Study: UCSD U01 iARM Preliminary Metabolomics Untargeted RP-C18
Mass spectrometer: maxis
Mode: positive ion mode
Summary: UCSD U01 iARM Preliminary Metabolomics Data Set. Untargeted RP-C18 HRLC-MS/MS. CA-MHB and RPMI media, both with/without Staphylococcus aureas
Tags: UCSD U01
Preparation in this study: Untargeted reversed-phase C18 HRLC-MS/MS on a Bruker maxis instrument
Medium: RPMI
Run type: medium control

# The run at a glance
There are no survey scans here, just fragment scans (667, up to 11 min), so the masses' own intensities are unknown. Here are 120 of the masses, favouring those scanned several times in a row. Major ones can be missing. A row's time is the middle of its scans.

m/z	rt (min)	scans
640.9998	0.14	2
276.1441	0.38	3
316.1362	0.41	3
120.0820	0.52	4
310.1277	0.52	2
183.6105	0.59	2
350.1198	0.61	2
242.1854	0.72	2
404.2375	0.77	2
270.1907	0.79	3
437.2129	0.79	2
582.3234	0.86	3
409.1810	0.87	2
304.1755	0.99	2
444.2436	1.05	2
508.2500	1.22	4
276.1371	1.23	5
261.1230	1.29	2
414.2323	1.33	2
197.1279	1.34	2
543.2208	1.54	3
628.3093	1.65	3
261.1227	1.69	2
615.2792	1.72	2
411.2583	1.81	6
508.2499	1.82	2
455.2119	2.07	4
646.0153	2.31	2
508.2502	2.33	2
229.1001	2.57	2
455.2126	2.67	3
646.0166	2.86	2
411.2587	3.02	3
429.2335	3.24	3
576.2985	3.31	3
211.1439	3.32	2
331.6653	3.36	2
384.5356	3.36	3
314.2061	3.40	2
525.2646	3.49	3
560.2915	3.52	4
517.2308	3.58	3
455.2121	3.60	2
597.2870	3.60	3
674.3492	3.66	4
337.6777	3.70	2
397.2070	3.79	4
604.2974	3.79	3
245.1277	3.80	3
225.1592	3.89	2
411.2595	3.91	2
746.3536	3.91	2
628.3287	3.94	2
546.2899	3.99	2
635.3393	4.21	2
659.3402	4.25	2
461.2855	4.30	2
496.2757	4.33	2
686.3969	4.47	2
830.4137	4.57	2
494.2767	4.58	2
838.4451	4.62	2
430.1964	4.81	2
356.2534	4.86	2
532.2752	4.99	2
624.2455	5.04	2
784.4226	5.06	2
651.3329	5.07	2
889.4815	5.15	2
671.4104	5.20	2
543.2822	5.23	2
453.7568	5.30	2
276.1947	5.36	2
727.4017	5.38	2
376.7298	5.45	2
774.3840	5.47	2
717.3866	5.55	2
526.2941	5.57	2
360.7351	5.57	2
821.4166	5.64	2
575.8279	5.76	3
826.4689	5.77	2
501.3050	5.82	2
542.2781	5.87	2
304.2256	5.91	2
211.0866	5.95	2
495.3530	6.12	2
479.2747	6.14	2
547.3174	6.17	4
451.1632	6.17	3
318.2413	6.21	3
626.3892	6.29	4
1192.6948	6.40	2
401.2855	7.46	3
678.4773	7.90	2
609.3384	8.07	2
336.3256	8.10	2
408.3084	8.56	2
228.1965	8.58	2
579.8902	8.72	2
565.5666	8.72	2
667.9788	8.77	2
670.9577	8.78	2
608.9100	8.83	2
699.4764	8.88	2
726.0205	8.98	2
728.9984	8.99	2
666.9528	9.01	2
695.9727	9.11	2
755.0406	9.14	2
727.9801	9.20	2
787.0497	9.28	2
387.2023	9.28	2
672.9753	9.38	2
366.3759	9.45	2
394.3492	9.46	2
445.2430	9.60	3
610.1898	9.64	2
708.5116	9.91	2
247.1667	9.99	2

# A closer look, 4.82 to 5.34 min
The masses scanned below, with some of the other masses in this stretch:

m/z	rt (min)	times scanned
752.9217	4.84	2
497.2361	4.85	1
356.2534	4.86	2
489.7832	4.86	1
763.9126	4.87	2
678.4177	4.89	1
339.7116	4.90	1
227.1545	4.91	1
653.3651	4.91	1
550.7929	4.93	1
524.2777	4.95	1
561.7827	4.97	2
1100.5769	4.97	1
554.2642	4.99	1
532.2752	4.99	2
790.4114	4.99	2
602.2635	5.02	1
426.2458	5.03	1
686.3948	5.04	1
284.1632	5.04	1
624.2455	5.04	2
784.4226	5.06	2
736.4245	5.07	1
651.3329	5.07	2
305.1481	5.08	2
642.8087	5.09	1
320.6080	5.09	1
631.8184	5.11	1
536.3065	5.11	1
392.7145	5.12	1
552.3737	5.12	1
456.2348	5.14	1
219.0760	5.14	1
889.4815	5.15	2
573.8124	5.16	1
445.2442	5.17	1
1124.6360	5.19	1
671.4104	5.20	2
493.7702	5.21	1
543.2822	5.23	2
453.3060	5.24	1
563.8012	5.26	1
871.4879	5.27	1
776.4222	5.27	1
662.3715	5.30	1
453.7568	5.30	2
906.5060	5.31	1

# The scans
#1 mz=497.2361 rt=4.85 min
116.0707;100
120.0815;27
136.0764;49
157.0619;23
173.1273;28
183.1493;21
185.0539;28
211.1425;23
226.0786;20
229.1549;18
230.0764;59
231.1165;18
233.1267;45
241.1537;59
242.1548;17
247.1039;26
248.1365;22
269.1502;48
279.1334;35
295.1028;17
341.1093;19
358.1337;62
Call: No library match. Formula: undetermined. Losses from the precursor: C12H20O10 to 173.1273. Small ions: 116.0707 C5H10NO2+.

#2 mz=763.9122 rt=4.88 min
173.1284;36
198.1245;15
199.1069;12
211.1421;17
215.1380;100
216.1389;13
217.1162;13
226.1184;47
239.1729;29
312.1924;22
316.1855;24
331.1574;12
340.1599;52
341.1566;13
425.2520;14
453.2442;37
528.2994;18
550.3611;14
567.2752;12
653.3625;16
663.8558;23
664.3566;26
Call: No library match. Formula: undetermined.

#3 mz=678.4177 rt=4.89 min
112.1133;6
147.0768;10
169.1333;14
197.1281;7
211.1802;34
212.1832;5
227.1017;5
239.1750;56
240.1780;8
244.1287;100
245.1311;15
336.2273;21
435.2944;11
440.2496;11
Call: Best ion formula, uncertain: C33H56N7O8+.
Peak formulas, by exact mass: m/z 211.1802 C12H23N2O+; m/z 197.1281 C10H17N2O2+; m/z 169.1333 C9H17N2O+; m/z 147.0768 C5H11N2O3+; m/z 112.1133 C7H14N+

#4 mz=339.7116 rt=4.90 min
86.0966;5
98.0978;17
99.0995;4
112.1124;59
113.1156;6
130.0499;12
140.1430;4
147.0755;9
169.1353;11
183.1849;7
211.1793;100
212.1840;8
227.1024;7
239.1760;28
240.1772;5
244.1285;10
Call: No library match. Formula: undetermined. Small ions: 112.1124 C7H14N+, 98.0978 C6H12N+, 86.0966 C5H12N+.

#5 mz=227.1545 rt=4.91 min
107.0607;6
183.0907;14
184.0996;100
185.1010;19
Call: [M+H]+ of C15H18N2, probably N-Isopropyl-N-phenyl-p-phenylenediamine, CC(C)Nc1ccc(Nc2ccccc2)cc1.
Peak formulas, by exact mass: m/z 183.0907 C12H11N2+ loss of C3H8; m/z 107.0607 C6H7N2+
Possible structures for C15H18N2 [M+H]+ (probability): N-Isopropyl-N-phenyl-p-phenylenediamine, CC(C)Nc1ccc(Nc2ccccc2)cc1: 88%; 4-N-phenyl-4-N-propan-2-ylbenzene-1,4-diamine, CC(C)N(c1ccccc1)c1ccc(N)cc1: 4%; none of these: 8%

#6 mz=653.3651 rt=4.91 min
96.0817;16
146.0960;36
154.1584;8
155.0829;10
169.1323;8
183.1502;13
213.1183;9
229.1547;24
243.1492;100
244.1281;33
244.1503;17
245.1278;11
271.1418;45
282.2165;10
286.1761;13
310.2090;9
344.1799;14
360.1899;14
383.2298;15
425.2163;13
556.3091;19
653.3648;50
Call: Best ion formula, uncertain: C34H49N6O7+.
Peak formulas, by exact mass: m/z 653.3648 precursor; m/z 310.2090 C11H28N5O5+; m/z 271.1418 C11H19N4O4+; m/z 243.1492 C15H19N2O+; m/z 229.1547 C11H21N2O3+; m/z 213.1183 C5H17N4O5+; m/z 183.1502 C10H19N2O+; m/z 155.0829 C7H11N2O2+; m/z 154.1584 C10H20N+; m/z 146.0960 C10H12N+; m/z 96.0817 C6H10N+

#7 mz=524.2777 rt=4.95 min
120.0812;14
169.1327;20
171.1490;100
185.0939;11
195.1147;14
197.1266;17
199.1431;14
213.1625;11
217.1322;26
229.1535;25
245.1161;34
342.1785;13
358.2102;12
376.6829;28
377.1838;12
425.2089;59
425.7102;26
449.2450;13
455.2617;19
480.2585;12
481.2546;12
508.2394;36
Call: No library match. Formula: undetermined. Losses from the precursor: C2H5NO2 to 449.2450.

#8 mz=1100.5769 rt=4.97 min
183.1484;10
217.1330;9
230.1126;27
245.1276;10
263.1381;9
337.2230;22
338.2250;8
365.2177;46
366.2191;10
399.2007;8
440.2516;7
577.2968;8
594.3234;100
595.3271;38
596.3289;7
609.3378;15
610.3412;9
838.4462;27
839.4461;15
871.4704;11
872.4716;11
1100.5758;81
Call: Ion formula C55H78N11O13+; adduct and structure open.
Peak formulas, by exact mass: m/z 1100.5758 precursor; m/z 217.1330 C13H17N2O+

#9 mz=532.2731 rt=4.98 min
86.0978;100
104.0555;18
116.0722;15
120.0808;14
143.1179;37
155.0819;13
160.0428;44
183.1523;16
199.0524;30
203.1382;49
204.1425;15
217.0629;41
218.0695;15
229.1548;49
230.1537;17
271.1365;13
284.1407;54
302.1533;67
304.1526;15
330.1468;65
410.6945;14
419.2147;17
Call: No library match. Formula: undetermined. Small ions: 116.0722 C5H10NO2+, 86.0978 C5H12N+. Possible markers: 86.0978 (leucine or isoleucine immonium).

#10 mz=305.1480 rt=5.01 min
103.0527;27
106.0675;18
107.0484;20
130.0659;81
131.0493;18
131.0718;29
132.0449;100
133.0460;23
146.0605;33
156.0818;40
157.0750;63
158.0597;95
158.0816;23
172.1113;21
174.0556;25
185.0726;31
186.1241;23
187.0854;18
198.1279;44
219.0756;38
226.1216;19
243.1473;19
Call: C16H21N2O4+; most likely C16H20N2O4 as [M+H]+. No structure assigned.
Peak formulas, by exact mass: m/z 226.1216 C15H16NO+ loss of CH5NO3; m/z 219.0756 C11H11N2O3+ loss of C5H10O; m/z 198.1279 C14H16N+; m/z 187.0854 C11H11N2O+; m/z 185.0726 C11H9N2O+; m/z 174.0556 C10H8NO2+; m/z 172.1113 C12H14N+; m/z 158.0816 C7H12NO3+; m/z 158.0597 C10H8NO+; m/z 157.0750 C10H9N2+; m/z 156.0818 C11H10N+; m/z 146.0605 C9H8NO+; m/z 132.0449 C8H6NO+; m/z 131.0493 C9H7O+; m/z 130.0659 C9H8N+; m/z 107.0484 C7H7O+

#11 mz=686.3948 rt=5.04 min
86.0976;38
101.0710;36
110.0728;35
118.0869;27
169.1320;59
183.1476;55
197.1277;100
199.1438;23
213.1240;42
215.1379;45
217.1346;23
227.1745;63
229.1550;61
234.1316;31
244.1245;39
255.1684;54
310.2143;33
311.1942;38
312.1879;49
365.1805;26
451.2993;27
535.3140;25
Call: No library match. Formula: undetermined. Small ions: 118.0869 C5H12NO2+, 101.0710 C4H9N2O+, 86.0976 C5H12N+. Possible markers: 86.0976 (leucine or isoleucine immonium).

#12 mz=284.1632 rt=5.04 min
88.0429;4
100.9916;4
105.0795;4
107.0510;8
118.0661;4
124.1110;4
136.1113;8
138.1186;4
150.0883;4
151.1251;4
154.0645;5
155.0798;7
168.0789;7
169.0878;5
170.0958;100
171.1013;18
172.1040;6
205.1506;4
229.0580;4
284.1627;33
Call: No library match. Formula candidates: C11H27NO5P+ 0.19.

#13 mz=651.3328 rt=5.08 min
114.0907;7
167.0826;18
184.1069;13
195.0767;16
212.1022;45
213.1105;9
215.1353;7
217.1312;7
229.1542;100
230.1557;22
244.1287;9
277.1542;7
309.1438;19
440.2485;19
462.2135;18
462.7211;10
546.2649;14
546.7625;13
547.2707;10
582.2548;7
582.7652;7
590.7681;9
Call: C30H47N6O10+; most likely C30H46N6O10 as [M+H]+. No structure assigned. A better scan would help confirm this.
Peak formulas, by exact mass: m/z 229.1542 C11H21N2O3+; m/z 217.1312 C8H17N4O3+; m/z 195.0767 C9H11N2O3+; m/z 167.0826 C8H11N2O2+; m/z 114.0907 C6H12NO+

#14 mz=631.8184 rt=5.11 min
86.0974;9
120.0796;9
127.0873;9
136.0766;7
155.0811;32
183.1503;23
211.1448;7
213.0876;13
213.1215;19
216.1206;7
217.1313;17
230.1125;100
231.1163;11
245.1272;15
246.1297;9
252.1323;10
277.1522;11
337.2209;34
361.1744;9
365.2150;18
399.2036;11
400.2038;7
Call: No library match. Formula: undetermined. Small ions: 86.0974 C5H12N+.

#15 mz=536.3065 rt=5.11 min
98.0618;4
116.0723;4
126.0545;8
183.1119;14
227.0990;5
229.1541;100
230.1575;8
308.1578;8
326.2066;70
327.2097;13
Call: C26H42N5O7+; most likely C26H41N5O7 as [M+H]+. No structure assigned.
Peak formulas, by exact mass: m/z 308.1578 C10H22N5O6+; m/z 229.1541 C11H21N2O3+; m/z 227.0990 C5H15N4O6+; m/z 126.0545 C6H8NO2+; m/z 116.0723 C5H10NO2+; m/z 98.0618 C5H8NO+
Possible structures for C26H41N5O7 [M+H]+ (probability): CCC(C)C(NC(=O)C1CCCN1C(=O)C1CCCN1C(=O)C(NC(=O)C1CCC(=O)N1)C(C)C)C(=O)O (in silico): 10%; CC(C)CC(NC(=O)C1CCCN1C(=O)C1CCCN1C(=O)C(NC(=O)C1CCC(=O)N1)C(C)C)C(=O)O (in silico): 6%; none of these: 84%

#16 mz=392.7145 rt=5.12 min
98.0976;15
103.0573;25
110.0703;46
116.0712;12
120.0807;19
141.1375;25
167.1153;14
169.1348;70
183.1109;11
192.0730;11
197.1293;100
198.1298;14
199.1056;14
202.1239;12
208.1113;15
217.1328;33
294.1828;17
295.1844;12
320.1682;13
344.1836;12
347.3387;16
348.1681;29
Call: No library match. Formula: undetermined. Small ions: 141.1375 C8H17N2+, 116.0712 C5H10NO2+, 98.0976 C6H12N+.

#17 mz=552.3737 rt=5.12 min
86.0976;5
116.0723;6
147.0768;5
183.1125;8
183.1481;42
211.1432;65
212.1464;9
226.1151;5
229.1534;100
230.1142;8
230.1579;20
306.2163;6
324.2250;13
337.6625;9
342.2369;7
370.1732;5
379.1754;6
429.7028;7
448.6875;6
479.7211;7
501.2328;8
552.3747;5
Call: C28H50N5O6+; most likely C28H49N5O6 as [M+H]+. No structure assigned.
Peak formulas, by exact mass: m/z 552.3747 precursor; m/z 370.1732 C15H24N5O6+; m/z 324.2250 C12H30N5O5+; m/z 230.1142 C9H16N3O4+; m/z 229.1534 C11H21N2O3+; m/z 226.1151 C5H16N5O5+; m/z 183.1125 C9H15N2O2+; m/z 147.0768 C5H11N2O3+; m/z 116.0723 C5H10NO2+; m/z 86.0976 C5H12N+
Possible structures for C28H49N5O6 [M+H]+ (probability): CCC(C)C(N)C(=O)N1CCCC1C(=O)NC(C(=O)N1CCCC1C(=O)NC(C(=O)O)C(C)CC)C(C)CC (in silico): 10%; CC(C)CC(N)C(=O)N1CCCC1C(=O)NC(CC(C)C)C(=O)N1CCCC1C(=O)NC(CC(C)C)C(=O)O: 4%; none of these: 86%

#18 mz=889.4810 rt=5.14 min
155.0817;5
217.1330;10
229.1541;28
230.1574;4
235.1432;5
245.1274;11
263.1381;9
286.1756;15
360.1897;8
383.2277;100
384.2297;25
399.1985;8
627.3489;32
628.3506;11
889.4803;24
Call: Tentatively CCC(C)C(NC(=O)C1CCCN1C(=O)CNC(=O)C1CCCN1C(=O)C(Cc1ccccc1)NC(=O)C1CCCN1C(=O)C(Cc1ccc(O)cc1)NC(=O)C(N)C(C)C)C(=O)O or a related isomer (C46H64N8O10, [M+H]+).
Peak formulas, by exact mass: m/z 889.4803 precursor; m/z 155.0817 C7H11N2O2+
Possible structures for C46H64N8O10 [M+H]+ (probability): CCC(C)C(NC(=O)C1CCCN1C(=O)CNC(=O)C1CCCN1C(=O)C(Cc1ccccc1)NC(=O)C1CCCN1C(=O)C(Cc1ccc(O)cc1)NC(=O)C(N)C(C)C)C(=O)O: 38%; none of these: 62%

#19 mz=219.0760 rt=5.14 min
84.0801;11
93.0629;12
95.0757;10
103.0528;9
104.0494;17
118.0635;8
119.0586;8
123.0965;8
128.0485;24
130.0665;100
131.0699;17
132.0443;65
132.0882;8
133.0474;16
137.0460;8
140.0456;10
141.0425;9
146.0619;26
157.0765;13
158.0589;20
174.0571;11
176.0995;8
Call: Ion formula C11H11N2O3+; adduct and structure open.
Peak formulas, by exact mass: m/z 174.0571 C10H8NO2+ loss of CH3NO; m/z 158.0589 C10H8NO+ loss of CH3NO2; m/z 157.0765 C10H9N2+ loss of CH2O3; m/z 146.0619 C9H8NO+ loss of C2H3NO2; m/z 132.0443 C8H6NO+ loss of C3H5NO2; m/z 130.0665 C9H8N+ loss of C2H3NO3; m/z 128.0485 C9H6N+ loss of C2H5NO3; m/z 104.0494 C7H6N+; m/z 103.0528 C8H7+

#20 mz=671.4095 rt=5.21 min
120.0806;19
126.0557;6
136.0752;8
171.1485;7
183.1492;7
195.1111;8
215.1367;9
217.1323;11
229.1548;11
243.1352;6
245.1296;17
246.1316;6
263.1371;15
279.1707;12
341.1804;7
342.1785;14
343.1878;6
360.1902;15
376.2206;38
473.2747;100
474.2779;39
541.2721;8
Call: Tentatively CC(C)CC(NC(=O)C(Cc1ccccc1)NC(=O)C1CCCN1C(=O)C1CCCN1C(=O)C(NC(=O)C(N)C(C)C)C(C)C)C(=O)O or a related isomer (C35H54N6O7, [M+H]+). Class: Polypeptides. A better scan would help confirm this.
Peak formulas, by exact mass: m/z 541.2721 C28H37N4O7+; m/z 279.1707 C15H23N2O3+; m/z 245.1296 C14H17N2O2+; m/z 229.1548 C11H21N2O3+; m/z 183.1492 C10H19N2O+; m/z 136.0752 C8H10NO+; m/z 126.0557 C6H8NO2+; m/z 120.0806 C8H10N+

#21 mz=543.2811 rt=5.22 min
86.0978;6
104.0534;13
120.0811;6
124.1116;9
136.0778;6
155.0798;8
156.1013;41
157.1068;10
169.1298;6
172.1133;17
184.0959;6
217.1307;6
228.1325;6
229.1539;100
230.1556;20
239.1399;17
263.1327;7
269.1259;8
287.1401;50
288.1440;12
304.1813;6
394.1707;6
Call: Best ion formula, uncertain: C25H43N4O7S+.
Peak formulas, by exact mass: m/z 394.1707 C20H28NO5S+; m/z 239.1399 C12H19N2O3+; m/z 229.1539 C11H21N2O3+; m/z 228.1325 C10H18N3O3+; m/z 217.1307 C8H17N4O3+; m/z 172.1133 C12H14N+; m/z 124.1116 C8H14N+; m/z 120.0811 C8H10N+; m/z 104.0534 C4H10NS+; m/z 86.0978 C5H12N+

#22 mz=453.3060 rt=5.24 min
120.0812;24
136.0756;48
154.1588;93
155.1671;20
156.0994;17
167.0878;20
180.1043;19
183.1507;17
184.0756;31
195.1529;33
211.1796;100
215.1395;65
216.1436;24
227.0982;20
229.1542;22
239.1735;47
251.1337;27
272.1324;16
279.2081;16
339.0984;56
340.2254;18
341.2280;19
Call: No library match. Formula: undetermined. Small ions: 154.1588 C10H20N+.

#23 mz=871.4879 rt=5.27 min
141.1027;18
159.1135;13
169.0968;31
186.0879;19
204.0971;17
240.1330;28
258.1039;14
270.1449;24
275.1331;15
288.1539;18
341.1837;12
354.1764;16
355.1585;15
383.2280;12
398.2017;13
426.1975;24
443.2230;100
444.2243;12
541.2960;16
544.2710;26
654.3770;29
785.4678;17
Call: Best ion formula, uncertain: C43H67N8O11+. A better scan would help confirm this.
Peak formulas, by exact mass: m/z 186.0879 C7H12N3O3+; m/z 159.1135 C7H15N2O2+; m/z 141.1027 C7H13N2O+

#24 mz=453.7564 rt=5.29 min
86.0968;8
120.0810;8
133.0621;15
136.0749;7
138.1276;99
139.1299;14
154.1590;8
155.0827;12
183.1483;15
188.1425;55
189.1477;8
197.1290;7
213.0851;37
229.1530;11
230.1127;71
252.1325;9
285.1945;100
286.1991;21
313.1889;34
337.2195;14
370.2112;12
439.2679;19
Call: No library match. Formula: undetermined. Small ions: 154.1590 C10H20N+, 86.0968 C5H12N+.

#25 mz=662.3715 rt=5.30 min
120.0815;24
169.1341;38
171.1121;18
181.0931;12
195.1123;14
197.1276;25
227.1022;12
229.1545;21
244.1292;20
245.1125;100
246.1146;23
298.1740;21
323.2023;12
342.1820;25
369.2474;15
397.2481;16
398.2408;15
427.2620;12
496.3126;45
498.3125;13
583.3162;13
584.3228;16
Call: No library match. Formula: undetermined. Losses from the precursor: C6H6 to 584.3228.

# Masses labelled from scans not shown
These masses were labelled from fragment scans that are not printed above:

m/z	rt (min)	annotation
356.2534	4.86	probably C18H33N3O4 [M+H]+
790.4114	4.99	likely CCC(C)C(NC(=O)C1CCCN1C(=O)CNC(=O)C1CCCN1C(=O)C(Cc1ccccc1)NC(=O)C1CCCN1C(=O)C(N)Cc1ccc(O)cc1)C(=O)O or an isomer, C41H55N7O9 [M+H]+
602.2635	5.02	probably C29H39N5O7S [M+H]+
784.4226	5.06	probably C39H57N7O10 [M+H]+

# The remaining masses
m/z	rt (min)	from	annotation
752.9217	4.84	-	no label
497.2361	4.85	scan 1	no label
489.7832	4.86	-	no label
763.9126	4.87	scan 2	no label
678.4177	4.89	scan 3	tentatively C33H56N7O8+
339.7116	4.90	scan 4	no label
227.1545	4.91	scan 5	likely N-Isopropyl-N-phenyl-p-phenylenediamine, C15H18N2 [M+H]+, usually a lab contaminant
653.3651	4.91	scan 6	tentatively C34H49N6O7+
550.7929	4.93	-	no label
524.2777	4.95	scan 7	no label
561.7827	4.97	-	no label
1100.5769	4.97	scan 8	C55H78N11O13+
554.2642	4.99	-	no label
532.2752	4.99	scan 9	no label
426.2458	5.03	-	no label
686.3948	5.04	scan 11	no label
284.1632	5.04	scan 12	no label
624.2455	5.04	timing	probably [M+Na]+ of the molecule that gives 602.2635 (C29H39N5O7S)
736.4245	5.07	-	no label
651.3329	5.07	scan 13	probably C30H46N6O10 [M+H]+
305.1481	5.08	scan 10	probably C16H20N2O4 [M+H]+
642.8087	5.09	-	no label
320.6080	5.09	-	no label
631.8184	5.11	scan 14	no label
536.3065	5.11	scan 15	probably C26H41N5O7 [M+H]+
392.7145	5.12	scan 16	no label
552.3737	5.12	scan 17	probably C28H49N5O6 [M+H]+
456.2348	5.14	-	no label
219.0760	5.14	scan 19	C11H11N2O3+
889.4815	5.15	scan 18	tentatively CCC(C)C(NC(=O)C1CCCN1C(=O)CNC(=O)C1CCCN1C(=O)C(Cc1ccccc1)NC(=O)C1CCCN1C(=O)C(Cc1ccc(O)cc1)NC(=O)C(N)C(C)C)C(=O)O or an isomer, C46H64N8O10 [M+H]+
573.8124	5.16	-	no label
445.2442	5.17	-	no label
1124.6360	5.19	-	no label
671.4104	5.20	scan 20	tentatively CC(C)CC(NC(=O)C(Cc1ccccc1)NC(=O)C1CCCN1C(=O)C1CCCN1C(=O)C(NC(=O)C(N)C(C)C)C(C)C)C(=O)O or an isomer, C35H54N6O7 [M+H]+
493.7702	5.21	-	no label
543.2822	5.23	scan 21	tentatively C25H43N4O7S+
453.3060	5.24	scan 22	no label
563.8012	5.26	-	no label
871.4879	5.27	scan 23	tentatively C43H67N8O11+
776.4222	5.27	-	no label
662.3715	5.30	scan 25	no label
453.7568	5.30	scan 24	no label
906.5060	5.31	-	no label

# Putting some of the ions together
- At 5.02 min, 2 masses probably come from one molecule, C29H39N5O7S: 602.2635 [M+H]+ and 624.2455 [M+Na]+.